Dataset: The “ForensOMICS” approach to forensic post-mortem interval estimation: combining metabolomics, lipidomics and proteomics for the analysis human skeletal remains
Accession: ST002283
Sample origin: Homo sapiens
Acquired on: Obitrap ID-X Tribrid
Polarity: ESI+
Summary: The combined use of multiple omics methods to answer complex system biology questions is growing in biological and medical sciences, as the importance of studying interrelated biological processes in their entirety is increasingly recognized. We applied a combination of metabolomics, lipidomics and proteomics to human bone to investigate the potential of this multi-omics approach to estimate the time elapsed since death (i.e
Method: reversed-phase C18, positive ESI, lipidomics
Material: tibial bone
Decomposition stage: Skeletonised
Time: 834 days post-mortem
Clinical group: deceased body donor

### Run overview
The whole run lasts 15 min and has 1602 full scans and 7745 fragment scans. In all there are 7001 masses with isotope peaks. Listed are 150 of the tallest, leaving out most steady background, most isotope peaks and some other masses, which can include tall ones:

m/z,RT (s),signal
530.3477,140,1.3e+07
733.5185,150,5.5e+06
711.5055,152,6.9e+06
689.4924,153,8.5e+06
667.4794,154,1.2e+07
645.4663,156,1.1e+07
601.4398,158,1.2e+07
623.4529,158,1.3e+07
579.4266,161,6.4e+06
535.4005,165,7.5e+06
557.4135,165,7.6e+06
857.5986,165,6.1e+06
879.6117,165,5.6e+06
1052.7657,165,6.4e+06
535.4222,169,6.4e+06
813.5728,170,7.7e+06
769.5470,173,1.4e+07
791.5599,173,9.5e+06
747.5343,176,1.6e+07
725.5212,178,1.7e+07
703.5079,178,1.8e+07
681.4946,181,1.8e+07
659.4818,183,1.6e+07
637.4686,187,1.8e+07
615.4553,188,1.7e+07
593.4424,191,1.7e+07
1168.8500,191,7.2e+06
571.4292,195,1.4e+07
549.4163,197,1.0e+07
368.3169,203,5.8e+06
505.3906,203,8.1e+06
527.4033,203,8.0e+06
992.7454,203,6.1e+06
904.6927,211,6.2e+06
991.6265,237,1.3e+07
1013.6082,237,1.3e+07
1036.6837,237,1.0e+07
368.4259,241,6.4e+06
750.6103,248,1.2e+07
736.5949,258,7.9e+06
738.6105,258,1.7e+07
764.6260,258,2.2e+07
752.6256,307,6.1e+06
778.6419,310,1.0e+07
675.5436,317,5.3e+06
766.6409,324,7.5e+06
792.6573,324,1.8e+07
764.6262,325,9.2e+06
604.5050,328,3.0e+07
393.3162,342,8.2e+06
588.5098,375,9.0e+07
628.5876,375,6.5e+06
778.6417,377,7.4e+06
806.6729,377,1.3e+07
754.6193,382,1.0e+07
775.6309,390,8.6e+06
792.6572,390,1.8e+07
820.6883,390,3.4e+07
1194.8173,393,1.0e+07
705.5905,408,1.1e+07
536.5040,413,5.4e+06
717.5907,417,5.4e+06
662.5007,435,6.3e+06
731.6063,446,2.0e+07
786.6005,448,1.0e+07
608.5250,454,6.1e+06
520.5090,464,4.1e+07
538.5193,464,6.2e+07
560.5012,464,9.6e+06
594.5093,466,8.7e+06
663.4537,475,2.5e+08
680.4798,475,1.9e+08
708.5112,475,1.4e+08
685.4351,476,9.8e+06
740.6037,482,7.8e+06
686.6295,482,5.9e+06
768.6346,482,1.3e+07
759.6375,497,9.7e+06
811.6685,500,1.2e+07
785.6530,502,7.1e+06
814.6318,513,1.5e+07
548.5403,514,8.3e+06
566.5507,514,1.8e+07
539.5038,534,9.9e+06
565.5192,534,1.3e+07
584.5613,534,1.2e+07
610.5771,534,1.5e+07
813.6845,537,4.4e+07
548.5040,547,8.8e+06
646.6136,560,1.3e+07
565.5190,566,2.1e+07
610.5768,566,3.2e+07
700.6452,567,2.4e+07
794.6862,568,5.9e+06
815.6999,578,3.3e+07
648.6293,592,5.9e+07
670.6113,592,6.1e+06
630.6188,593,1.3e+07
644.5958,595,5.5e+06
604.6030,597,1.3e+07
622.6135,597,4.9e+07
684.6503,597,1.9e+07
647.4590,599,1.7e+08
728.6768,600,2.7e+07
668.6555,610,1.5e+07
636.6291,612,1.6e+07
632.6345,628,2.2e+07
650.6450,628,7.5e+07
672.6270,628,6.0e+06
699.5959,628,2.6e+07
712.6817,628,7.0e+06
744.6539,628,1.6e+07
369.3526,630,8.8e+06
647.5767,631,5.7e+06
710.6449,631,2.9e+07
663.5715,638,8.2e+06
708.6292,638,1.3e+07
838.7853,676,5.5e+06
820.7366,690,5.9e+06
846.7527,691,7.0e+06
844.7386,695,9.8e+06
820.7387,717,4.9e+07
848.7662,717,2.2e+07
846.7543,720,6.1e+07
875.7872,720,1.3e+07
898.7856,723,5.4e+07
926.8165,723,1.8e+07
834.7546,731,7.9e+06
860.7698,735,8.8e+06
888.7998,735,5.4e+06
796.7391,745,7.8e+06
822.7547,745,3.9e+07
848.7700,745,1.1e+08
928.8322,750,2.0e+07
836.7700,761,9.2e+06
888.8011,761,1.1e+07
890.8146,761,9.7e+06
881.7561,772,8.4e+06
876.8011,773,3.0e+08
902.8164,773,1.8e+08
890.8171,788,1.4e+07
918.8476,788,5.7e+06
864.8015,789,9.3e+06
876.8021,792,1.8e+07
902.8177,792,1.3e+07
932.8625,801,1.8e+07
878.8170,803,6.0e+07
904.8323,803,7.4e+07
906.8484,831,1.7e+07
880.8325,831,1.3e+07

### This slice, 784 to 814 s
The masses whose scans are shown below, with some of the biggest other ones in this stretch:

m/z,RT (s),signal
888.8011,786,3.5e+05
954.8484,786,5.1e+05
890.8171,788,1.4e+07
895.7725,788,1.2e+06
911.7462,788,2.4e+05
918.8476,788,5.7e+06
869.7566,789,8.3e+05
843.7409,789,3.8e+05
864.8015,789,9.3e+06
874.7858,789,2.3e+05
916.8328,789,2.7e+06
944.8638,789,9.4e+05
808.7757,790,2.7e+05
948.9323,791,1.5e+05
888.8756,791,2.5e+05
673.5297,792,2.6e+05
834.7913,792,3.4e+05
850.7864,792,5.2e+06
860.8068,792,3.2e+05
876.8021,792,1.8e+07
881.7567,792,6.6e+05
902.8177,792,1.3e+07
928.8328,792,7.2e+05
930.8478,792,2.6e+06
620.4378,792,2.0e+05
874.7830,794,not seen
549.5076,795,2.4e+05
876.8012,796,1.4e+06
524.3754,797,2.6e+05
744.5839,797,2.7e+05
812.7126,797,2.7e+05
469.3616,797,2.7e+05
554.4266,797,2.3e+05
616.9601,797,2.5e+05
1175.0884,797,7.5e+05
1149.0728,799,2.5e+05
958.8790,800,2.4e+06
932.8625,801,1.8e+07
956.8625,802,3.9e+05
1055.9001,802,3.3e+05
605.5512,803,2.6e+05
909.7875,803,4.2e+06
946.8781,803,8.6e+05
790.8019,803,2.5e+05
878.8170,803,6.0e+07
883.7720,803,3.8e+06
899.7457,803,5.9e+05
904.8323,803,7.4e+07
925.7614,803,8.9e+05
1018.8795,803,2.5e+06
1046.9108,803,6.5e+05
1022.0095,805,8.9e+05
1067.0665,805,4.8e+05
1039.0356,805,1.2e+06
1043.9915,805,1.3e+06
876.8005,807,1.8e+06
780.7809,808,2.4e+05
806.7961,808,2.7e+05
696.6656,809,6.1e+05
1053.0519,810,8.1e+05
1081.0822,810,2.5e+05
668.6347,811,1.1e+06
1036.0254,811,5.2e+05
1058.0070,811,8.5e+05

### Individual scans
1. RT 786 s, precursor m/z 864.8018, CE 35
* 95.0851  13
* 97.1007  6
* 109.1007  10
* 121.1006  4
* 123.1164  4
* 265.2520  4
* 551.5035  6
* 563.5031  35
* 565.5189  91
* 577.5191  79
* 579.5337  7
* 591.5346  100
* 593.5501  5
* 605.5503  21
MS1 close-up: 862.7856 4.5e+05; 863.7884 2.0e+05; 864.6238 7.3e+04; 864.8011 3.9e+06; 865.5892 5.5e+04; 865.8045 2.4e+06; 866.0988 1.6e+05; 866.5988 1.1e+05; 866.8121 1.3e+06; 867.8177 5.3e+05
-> [M+NH4]+ of TG 51:1, C54H102O6 (rule-based lipid annotation).
Annotated peaks:
- 605.5503 = C39H73O4+
- 593.5501 = C38H73O4+
- 591.5346 = C38H71O4+
- 579.5337 = C37H71O4+
- 577.5191 = C37H69O4+
- 565.5189 = C36H69O4+
- 563.5031 = C36H67O4+
- 551.5035 = C35H67O4+
- 265.2520 = C18H33O+
- 123.1164 = C9H15+
- 109.1007 = C8H13+
- 97.1007 = C7H13+
- 95.0851 = C7H11+

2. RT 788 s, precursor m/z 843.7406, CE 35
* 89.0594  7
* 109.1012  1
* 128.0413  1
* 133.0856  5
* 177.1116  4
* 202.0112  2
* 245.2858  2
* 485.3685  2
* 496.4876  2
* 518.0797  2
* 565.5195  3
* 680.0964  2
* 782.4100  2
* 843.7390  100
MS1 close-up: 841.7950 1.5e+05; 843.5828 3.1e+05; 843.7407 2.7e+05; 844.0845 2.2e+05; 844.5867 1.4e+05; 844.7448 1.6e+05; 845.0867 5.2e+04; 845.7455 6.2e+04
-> Best ion formula, uncertain: C52H100NaO6+.
Annotated peaks:
- 843.7390 = C52H100NaO6+ precursor
- 565.5195 = C36H69O4+
- 109.1012 = C8H13+

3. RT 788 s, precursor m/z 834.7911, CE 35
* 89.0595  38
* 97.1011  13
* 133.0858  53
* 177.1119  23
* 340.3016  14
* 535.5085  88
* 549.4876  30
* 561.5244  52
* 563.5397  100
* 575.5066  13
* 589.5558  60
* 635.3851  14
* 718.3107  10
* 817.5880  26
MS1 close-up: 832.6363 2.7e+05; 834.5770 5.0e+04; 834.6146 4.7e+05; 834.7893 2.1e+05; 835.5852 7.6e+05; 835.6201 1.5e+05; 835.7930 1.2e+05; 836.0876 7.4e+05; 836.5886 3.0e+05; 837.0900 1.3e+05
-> Best ion formula, uncertain: C53H104NO5+.
Annotated peaks:
- 589.5558 = C39H73O3+
- 563.5397 = C37H71O3+
- 561.5244 = C37H69O3+
- 549.4876 = C35H65O4+
- 535.5085 = C35H67O3+
- 97.1011 = C7H13+

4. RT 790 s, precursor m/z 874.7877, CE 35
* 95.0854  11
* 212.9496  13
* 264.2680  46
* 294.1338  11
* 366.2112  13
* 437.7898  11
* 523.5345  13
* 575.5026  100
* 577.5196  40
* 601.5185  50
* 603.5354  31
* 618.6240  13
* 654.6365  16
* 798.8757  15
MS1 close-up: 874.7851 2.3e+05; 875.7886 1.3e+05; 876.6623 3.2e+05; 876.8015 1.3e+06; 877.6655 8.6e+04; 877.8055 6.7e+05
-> Ion formula C55H104NO6+; adduct and structure open. Estimated probability 1.00. Class: Glycerolipids.
Annotated peaks:
- 654.6365 = C41H84NO4+
- 603.5354 = C39H71O4+
- 601.5185 = C39H69O4+
- 577.5196 = C37H69O4+
- 575.5026 = C37H67O4+
- 294.1338 = C15H20NO5+
- 264.2680 = C18H34N+
- 95.0854 = C7H11+

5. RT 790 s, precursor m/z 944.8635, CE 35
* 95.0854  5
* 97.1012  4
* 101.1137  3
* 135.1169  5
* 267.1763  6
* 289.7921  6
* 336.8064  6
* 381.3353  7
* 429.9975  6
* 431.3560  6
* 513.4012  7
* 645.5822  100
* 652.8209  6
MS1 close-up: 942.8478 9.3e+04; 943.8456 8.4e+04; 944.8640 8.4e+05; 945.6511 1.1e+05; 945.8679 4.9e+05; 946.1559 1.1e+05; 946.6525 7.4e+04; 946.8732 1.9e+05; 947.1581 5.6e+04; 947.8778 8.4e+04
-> Likely formula C60H110O6 ([M+NH4]+, ion C60H114NO6+). Estimated probability 1.00. Class: Glycerolipids.
Structure candidates for C60H110O6 [M+NH4]+, most likely first:
- CCCCCCCCC=CCCCCCCCC(=O)OCC(CC)(COC(=O)CCCCCCCC=CCCCCCCCC)COC(=O)CCCCCCCC=CCCCCCCCC 0.29
- not listed 0.71
Annotated peaks:
- 645.5822 = C42H77O4+
- 381.3353 = C24H45O3+
- 135.1169 = C10H15+
- 95.0854 = C7H11+

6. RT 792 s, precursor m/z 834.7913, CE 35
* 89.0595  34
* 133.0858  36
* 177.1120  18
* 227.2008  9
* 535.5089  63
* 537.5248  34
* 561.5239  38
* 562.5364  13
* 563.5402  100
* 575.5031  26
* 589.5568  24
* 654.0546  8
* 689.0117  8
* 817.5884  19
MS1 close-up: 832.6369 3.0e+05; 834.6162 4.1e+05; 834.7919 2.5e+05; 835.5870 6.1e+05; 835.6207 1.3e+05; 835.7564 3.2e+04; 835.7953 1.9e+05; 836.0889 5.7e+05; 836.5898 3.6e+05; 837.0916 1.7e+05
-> Best ion formula, uncertain: C53H104NO5+.
Annotated peaks:
- 589.5568 = C39H73O3+
- 563.5402 = C37H71O3+
- 561.5239 = C37H69O3+
- 537.5248 = C35H69O3+
- 535.5089 = C35H67O3+
- 227.2008 = C14H27O2+

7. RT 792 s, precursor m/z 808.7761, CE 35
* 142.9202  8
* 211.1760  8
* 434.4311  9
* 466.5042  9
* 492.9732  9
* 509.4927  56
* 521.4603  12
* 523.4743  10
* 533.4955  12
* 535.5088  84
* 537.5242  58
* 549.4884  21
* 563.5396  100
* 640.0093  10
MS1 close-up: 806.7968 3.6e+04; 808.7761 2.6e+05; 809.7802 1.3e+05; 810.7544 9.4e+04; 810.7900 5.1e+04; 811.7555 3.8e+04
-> Likely formula C51H98O5 ([M+NH4]+, ion C51H102NO5+). Estimated probability 0.96. Class: Glycerolipids.
Annotated peaks:
- 563.5396 = C37H71O3+
- 537.5242 = C35H69O3+
- 535.5088 = C35H67O3+
- 509.4927 = C33H65O3+

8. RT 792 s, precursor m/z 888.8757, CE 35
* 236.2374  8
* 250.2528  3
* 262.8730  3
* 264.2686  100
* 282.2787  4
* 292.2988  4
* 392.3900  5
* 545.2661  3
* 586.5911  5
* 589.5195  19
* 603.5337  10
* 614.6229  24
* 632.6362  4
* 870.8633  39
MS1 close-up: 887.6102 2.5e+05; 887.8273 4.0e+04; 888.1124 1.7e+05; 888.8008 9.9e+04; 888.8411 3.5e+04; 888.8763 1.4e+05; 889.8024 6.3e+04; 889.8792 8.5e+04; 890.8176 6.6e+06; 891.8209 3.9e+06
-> Likely formula C58H113NO4 ([M+H]+, ion C58H114NO4+). Estimated probability 0.90. Class: Fatty Acyls.
Structure candidates for C58H113NO4 [M+H]+, most likely first:
- CCCCCCCCCCCCCC=CC(O)C(COC(=O)CCCCCCCCCCCCCCC)NC(=O)CCCCCCCCCCCCCCCCCCCCCCC (in silico) 0.20
- not listed 0.80
Annotated peaks:
- 870.8633 = C58H112NO3+ loss of H2O
- 614.6229 = C42H80NO+
- 586.5911 = C40H76NO+
- 282.2787 = C18H36NO+
- 264.2686 = C18H34N+
- 236.2374 = C16H30N+

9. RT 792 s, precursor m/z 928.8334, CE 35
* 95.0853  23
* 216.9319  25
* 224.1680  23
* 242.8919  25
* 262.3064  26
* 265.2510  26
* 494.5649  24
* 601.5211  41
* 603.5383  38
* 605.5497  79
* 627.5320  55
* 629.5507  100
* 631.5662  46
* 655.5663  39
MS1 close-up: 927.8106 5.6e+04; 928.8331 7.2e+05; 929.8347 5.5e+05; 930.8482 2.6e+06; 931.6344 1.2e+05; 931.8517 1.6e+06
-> Ion formula C59H110NO6+; adduct and structure open. Estimated probability 1.00. Class: Glycerolipids.
Annotated peaks:
- 655.5663 = C43H75O4+
- 631.5662 = C41H75O4+
- 629.5507 = C41H73O4+
- 627.5320 = C41H71O4+
- 605.5497 = C39H73O4+
- 494.5649 = C34H72N+
- 95.0853 = C7H11+

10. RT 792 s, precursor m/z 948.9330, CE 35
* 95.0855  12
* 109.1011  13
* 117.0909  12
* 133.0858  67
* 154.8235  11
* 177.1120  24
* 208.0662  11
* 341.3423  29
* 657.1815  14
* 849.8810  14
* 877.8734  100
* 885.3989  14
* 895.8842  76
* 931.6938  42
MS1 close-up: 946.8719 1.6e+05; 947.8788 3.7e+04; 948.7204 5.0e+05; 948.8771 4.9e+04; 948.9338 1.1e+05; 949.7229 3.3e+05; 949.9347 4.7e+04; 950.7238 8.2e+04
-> Best ion formula, uncertain: C61H122NO5+. The spectrum may be mixed.
Annotated peaks:
- 895.8842 = C61H115O3+ loss of 2 H2O + NH3
- 877.8734 = C61H113O2+
- 849.8810 = C60H113O+
- 341.3423 = C22H45O2+
- 117.0909 = C6H13O2+
- 109.1011 = C8H13+
- 95.0855 = C7H11+

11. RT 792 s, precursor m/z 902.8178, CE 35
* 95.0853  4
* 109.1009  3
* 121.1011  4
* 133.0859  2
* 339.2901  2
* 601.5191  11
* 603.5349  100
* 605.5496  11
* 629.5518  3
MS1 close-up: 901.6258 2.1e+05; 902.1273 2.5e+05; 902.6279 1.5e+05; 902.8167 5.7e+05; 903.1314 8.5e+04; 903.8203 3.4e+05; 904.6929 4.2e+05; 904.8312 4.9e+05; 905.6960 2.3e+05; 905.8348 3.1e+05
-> triacylglycerol; TG 54:3; C57H104O6; [M+NH4]+. Only the total of carbons and double bonds is known.
Annotated peaks:
- 605.5496 = C39H73O4+
- 603.5349 = C39H71O4+
- 601.5191 = C39H69O4+
- 95.0853 = C7H11+

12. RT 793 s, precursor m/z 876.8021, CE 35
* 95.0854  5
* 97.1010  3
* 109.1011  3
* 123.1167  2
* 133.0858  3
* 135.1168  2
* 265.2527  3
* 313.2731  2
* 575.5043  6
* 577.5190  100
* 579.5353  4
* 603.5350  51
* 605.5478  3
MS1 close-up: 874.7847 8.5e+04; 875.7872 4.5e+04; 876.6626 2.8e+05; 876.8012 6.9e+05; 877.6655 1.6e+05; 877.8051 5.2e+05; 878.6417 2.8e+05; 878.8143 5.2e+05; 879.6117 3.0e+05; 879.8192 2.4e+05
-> triacylglycerol; TG 52:2; C55H102O6; [M+NH4]+.
Annotated peaks:
- 603.5350 = C39H71O4+
- 579.5353 = C37H71O4+
- 577.5190 = C37H69O4+
- 575.5043 = C37H67O4+
- 95.0854 = C7H11+

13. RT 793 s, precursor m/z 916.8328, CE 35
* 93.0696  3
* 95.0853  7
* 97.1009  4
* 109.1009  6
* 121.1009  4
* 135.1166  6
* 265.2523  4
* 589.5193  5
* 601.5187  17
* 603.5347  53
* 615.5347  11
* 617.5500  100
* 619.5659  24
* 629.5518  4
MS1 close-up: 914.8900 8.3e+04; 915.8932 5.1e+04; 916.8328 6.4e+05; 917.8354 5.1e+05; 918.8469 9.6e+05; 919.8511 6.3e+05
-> [M+NH4]+ of TG 55:3, C58H106O6 (rule-based lipid annotation).
Annotated peaks:
- 629.5518 = C41H73O4+
- 619.5659 = C40H75O4+
- 617.5500 = C40H73O4+
- 615.5347 = C40H71O4+
- 603.5347 = C39H71O4+
- 601.5187 = C39H69O4+
- 589.5193 = C38H69O4+
- 135.1166 = C10H15+
- 109.1009 = C8H13+
- 95.0853 = C7H11+

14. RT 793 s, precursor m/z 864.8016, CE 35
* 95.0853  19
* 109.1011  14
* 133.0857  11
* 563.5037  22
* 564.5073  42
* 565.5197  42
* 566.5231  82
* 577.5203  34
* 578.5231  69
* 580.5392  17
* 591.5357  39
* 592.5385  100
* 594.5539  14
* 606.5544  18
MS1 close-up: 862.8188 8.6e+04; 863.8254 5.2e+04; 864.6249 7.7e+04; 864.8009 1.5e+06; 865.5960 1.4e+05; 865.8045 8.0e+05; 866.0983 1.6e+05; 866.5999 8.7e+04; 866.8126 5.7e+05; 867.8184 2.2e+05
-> [M+NH4]+ of TG 51:1, C54H102O6 (rule-based lipid annotation).
Annotated peaks:
- 591.5357 = C38H71O4+
- 577.5203 = C37H69O4+
- 565.5197 = C36H69O4+
- 563.5037 = C36H67O4+
- 109.1011 = C8H13+
- 95.0853 = C7H11+

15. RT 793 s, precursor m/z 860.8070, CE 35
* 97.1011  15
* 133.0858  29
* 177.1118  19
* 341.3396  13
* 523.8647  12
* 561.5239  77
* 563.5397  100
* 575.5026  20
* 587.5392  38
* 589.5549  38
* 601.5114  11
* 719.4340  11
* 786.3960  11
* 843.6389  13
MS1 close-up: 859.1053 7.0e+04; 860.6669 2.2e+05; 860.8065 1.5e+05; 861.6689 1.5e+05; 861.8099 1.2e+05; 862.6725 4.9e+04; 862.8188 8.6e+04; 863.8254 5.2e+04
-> Best ion formula, uncertain: C55H106NO5+.
Annotated peaks:
- 589.5549 = C39H73O3+
- 587.5392 = C39H71O3+
- 575.5026 = C37H67O4+
- 563.5397 = C37H71O3+
- 561.5239 = C37H69O3+
- 341.3396 = C22H45O2+
- 97.1011 = C7H13+

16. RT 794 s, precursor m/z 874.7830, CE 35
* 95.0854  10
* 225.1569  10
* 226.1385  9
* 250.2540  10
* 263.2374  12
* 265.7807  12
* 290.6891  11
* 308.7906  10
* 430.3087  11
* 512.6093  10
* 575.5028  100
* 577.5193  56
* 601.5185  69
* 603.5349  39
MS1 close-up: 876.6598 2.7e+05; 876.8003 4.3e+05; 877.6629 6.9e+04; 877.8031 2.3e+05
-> triacylglycerol; TG 52:3; C55H100O6; [M+NH4]+. Sum composition; the individual chains are not resolved.
Annotated peaks:
- 603.5349 = C39H71O4+
- 601.5185 = C39H69O4+
- 577.5193 = C37H69O4+
- 575.5028 = C37H67O4+
- 263.2374 = C18H31O+
- 95.0854 = C7H11+

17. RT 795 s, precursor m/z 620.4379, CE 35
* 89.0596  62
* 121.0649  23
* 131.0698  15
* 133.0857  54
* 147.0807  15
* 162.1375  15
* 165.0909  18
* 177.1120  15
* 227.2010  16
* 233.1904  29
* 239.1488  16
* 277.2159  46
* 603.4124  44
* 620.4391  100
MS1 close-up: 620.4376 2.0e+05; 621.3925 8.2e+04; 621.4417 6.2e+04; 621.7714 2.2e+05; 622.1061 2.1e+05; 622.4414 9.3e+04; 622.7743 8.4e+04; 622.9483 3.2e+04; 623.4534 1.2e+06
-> Ion formula C32H62NO10+; adduct and structure open. Estimated probability 0.97.
Annotated peaks:
- 620.4391 = C32H62NO10+ precursor
- 277.2159 = C18H29O2+
- 239.1488 = C10H23O6+
- 233.1904 = C16H25O+
- 227.2010 = C14H27O2+
- 177.1120 = C8H17O4+
- 165.0909 = C10H13O2+
- 147.0807 = C10H11O+
- 131.0698 = C6H11O3+
- 121.0649 = C8H9O+
- 89.0596 = C4H9O2+

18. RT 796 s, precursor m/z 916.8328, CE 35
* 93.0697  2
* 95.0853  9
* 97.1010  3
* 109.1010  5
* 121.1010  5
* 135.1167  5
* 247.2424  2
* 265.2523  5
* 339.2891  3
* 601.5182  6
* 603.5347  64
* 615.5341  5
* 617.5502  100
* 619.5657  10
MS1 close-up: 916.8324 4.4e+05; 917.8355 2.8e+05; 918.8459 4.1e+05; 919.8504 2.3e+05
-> Lipid: TG 55:3 (C58H106O6, [M+NH4]+).
Annotated peaks:
- 619.5657 = C40H75O4+
- 617.5502 = C40H73O4+
- 615.5341 = C40H71O4+
- 603.5347 = C39H71O4+
- 601.5182 = C39H69O4+
- 265.2523 = C18H33O+
- 135.1167 = C10H15+
- 121.1010 = C9H13+
- 109.1010 = C8H13+
- 95.0853 = C7H11+

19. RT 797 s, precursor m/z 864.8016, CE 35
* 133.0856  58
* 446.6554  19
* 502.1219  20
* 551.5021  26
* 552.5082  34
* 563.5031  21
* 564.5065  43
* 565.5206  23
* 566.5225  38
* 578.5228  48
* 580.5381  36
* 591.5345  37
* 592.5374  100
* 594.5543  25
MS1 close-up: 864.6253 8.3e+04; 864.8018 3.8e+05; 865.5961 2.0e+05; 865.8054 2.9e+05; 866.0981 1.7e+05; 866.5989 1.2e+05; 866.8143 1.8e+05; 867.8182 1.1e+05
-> Level 3: TG 51:1 | C54H102O6 | [M+NH4]+.
Annotated peaks:
- 591.5345 = C38H71O4+
- 565.5206 = C36H69O4+
- 563.5031 = C36H67O4+
- 551.5021 = C35H67O4+

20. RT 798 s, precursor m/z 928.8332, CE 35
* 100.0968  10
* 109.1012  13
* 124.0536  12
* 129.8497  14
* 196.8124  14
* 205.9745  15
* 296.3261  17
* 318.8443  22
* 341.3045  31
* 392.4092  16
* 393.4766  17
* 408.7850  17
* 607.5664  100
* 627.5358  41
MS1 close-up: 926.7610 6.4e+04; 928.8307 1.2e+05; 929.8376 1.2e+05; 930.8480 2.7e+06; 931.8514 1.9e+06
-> Likely formula C59H106O6 ([M+NH4]+, ion C59H110NO6+). Estimated probability 1.00. Class: Glycerolipids.
Annotated peaks:
- 627.5358 = C41H71O4+
- 607.5664 = C39H75O4+
- 341.3045 = C21H41O3+
- 109.1012 = C8H13+

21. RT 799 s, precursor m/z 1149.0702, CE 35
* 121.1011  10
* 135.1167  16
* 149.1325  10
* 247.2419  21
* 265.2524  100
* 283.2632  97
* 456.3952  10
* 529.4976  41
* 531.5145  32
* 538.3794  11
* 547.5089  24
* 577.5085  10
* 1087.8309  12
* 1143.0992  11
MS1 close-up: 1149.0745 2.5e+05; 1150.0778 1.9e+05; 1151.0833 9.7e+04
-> Small ions: 149.1325 C11H17+, 135.1167 C10H15+, 121.1011 C9H13+. No confident formula. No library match.

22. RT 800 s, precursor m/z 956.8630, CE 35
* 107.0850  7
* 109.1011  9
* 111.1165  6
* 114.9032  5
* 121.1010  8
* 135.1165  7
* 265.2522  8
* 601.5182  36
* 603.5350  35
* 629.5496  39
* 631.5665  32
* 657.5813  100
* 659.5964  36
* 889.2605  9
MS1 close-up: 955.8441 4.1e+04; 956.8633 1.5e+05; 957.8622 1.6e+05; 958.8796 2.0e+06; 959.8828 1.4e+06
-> Level 3: TG 58:4 | C61H110O6 | [M+NH4]+.
Annotated peaks:
- 659.5964 = C43H79O4+
- 657.5813 = C43H77O4+
- 631.5665 = C41H75O4+
- 629.5496 = C41H73O4+
- 603.5350 = C39H71O4+
- 601.5182 = C39H69O4+
- 265.2522 = C18H33O+
- 135.1165 = C10H15+
- 121.1010 = C9H13+
- 111.1165 = C8H15+
- 109.1011 = C8H13+
- 107.0850 = C8H11+

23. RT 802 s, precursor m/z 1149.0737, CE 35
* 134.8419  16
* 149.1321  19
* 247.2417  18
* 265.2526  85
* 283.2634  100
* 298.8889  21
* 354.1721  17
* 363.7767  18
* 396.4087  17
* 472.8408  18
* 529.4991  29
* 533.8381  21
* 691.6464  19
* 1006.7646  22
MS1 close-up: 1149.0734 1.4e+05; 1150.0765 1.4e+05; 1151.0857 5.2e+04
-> Small ions: 149.1321 C11H17+. No confident formula. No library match.

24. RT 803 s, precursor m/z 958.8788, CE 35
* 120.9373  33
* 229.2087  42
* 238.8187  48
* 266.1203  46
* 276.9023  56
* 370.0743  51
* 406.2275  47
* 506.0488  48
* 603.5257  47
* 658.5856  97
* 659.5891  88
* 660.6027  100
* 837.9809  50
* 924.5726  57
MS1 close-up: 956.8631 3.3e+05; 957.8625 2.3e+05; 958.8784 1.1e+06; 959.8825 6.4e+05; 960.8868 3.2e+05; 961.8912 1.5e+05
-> Ion formula C61H116NO6+; adduct and structure open.

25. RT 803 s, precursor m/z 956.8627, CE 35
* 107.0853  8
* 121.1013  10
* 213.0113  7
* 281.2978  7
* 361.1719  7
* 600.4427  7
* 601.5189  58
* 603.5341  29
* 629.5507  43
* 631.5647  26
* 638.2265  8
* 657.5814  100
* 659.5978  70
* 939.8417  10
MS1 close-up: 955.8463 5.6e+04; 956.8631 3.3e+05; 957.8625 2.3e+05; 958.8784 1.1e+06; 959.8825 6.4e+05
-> Level 3: TG 58:4 | C61H110O6 | [M+NH4]+.
Annotated peaks:
- 659.5978 = C43H79O4+
- 657.5814 = C43H77O4+
- 631.5647 = C41H75O4+
- 629.5507 = C41H73O4+
- 603.5341 = C39H71O4+
- 601.5189 = C39H69O4+
- 121.1013 = C9H13+
- 107.0853 = C8H11+

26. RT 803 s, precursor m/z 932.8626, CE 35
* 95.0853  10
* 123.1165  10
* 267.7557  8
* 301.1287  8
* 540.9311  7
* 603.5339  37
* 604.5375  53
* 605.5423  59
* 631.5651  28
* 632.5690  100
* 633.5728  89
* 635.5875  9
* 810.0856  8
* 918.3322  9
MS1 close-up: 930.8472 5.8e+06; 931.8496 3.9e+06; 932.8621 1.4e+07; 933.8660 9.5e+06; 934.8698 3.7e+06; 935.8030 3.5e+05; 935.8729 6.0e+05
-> Ion formula C59H114NO6+; adduct and structure open.

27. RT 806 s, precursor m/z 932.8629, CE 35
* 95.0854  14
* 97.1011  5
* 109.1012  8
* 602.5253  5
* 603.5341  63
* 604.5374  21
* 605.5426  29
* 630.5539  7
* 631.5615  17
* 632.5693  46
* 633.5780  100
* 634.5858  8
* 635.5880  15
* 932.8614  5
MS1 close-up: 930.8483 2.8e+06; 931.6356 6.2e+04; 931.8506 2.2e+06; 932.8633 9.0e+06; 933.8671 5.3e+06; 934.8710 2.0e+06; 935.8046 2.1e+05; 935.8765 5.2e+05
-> [M+NH4]+ of TG 56:2, C59H110O6 (rule-based lipid annotation).
Annotated peaks:
- 932.8614 = C59H114NO6+ precursor
- 603.5341 = C39H71O4+
- 109.1012 = C8H13+
- 97.1011 = C7H13+
- 95.0854 = C7H11+

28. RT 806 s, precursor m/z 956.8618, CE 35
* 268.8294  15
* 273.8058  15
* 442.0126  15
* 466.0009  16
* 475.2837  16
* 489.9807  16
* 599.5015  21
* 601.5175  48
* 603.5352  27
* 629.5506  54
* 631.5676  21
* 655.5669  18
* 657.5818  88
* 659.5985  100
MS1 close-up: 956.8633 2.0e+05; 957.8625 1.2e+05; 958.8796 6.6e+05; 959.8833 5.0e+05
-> Likely formula C61H110O6 ([M+NH4]+, ion C61H114NO6+). Estimated probability 0.95. Class: Glycerolipids.
Annotated peaks:
- 659.5985 = C43H79O4+
- 657.5818 = C43H77O4+
- 655.5669 = C43H75O4+
- 631.5676 = C41H75O4+
- 629.5506 = C41H73O4+
- 603.5352 = C39H71O4+
- 601.5175 = C39H69O4+
- 599.5015 = C39H67O4+

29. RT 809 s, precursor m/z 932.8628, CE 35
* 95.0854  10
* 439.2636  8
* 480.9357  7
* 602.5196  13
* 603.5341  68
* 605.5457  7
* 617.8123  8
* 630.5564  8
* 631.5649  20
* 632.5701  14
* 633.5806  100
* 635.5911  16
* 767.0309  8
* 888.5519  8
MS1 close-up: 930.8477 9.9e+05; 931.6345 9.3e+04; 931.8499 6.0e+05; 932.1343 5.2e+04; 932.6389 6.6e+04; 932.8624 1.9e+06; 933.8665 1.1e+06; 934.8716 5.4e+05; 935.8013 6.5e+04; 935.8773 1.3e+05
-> triacylglycerol; TG 56:2; C59H110O6; [M+NH4]+.
Annotated peaks:
- 633.5806 = C41H77O4+
- 631.5649 = C41H75O4+
- 603.5341 = C39H71O4+
- 95.0854 = C7H11+

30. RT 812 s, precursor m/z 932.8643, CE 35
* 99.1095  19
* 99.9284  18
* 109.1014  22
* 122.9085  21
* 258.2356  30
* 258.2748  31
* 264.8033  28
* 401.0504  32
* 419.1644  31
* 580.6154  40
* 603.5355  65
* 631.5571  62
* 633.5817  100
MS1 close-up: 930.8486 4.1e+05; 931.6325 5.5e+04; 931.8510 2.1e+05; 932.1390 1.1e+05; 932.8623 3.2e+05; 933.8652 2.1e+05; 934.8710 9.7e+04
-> Level 3: TG 56:2 | C59H110O6 | [M+NH4]+.
Annotated peaks:
- 633.5817 = C41H77O4+
- 603.5355 = C39H71O4+
- 109.1014 = C8H13+

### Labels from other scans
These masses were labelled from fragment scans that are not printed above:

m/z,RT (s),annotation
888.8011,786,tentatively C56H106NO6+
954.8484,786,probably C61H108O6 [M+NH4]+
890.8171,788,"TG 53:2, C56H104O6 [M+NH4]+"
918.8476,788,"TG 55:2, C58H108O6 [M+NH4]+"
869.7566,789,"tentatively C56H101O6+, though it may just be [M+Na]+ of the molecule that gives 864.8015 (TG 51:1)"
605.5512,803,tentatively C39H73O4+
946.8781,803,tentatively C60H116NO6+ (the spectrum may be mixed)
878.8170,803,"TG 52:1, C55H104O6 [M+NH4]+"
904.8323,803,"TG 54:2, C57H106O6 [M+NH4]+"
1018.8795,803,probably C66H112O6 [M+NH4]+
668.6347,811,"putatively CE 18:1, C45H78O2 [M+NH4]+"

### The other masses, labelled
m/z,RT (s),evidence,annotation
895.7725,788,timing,probably [M+Na]+ of the molecule that gives 890.8171 (TG 53:2)
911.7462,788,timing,probably [M+K]+ of the molecule that gives 890.8171 (TG 53:2)
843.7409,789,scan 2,tentatively C52H100NaO6+
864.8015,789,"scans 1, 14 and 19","TG 51:1, C54H102O6 [M+NH4]+"
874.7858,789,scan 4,C55H104NO6+
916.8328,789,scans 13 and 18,"TG 55:3, C58H106O6 [M+NH4]+"
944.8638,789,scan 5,probably C60H110O6 [M+NH4]+
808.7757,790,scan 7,probably C51H98O5 [M+NH4]+
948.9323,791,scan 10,tentatively C61H122NO5+ (the spectrum may be mixed)
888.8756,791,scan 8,probably C58H113NO4 [M+H]+
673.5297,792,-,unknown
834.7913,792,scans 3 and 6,tentatively C53H104NO5+
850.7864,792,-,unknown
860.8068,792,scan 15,tentatively C55H106NO5+
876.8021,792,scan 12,"TG 52:2, C55H102O6 [M+NH4]+"
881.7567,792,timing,probably [M+Na]+ of the molecule that gives 876.8021 (TG 52:2)
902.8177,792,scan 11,"TG 54:3, C57H104O6 [M+NH4]+"
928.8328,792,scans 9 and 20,probably C59H106O6 [M+NH4]+
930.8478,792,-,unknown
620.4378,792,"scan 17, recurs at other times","C32H62NO10+ (perhaps background, or a peak's tail)"
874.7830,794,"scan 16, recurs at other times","TG 52:3, C55H100O6 [M+NH4]+ (not in the survey scan, so doubtful) (perhaps background, or a peak's tail)"
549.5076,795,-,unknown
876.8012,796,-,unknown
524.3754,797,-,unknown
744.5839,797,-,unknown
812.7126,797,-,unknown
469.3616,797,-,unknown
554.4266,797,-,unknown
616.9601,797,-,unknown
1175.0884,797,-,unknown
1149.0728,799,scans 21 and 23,unknown
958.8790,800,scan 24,probably C61H116NO6+
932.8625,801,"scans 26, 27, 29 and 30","TG 56:2, C59H110O6 [M+NH4]+"
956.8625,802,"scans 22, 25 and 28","TG 58:4, C61H110O6 [M+NH4]+"
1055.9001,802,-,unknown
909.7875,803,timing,probably [M+Na]+ of the molecule that gives 904.8323 (TG 54:2)
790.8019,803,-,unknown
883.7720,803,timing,probably [M+Na]+ of the molecule that gives 878.8170 (TG 52:1)
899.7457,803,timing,probably [M+K]+ of the molecule that gives 878.8170 (TG 52:1)
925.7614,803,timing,probably [M+K]+ of the molecule that gives 904.8323 (TG 54:2)
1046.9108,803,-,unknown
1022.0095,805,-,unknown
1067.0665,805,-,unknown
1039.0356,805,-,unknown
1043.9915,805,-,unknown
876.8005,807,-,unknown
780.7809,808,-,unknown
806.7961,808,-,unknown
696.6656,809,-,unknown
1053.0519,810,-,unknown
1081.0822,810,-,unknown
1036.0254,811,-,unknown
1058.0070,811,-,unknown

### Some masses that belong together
- At 788 s, 3 masses probably come from one molecule, TG 53:2 (C56H104O6): 890.8171 [M+NH4]+, 895.7725 [M+Na]+ and 911.7462 [M+K]+.
- At 792 s, 2 masses probably come from one molecule, TG 52:2 (C55H102O6): 876.8021 [M+NH4]+ and 881.7567 [M+Na]+.
- At 803 s, 3 masses probably come from one molecule, TG 54:2 (C57H106O6): 904.8323 [M+NH4]+, 909.7875 [M+Na]+ and 925.7614 [M+K]+.
- At 803 s, 3 masses probably come from one molecule, TG 52:1 (C55H104O6): 878.8170 [M+NH4]+, 883.7720 [M+Na]+ and 899.7457 [M+K]+.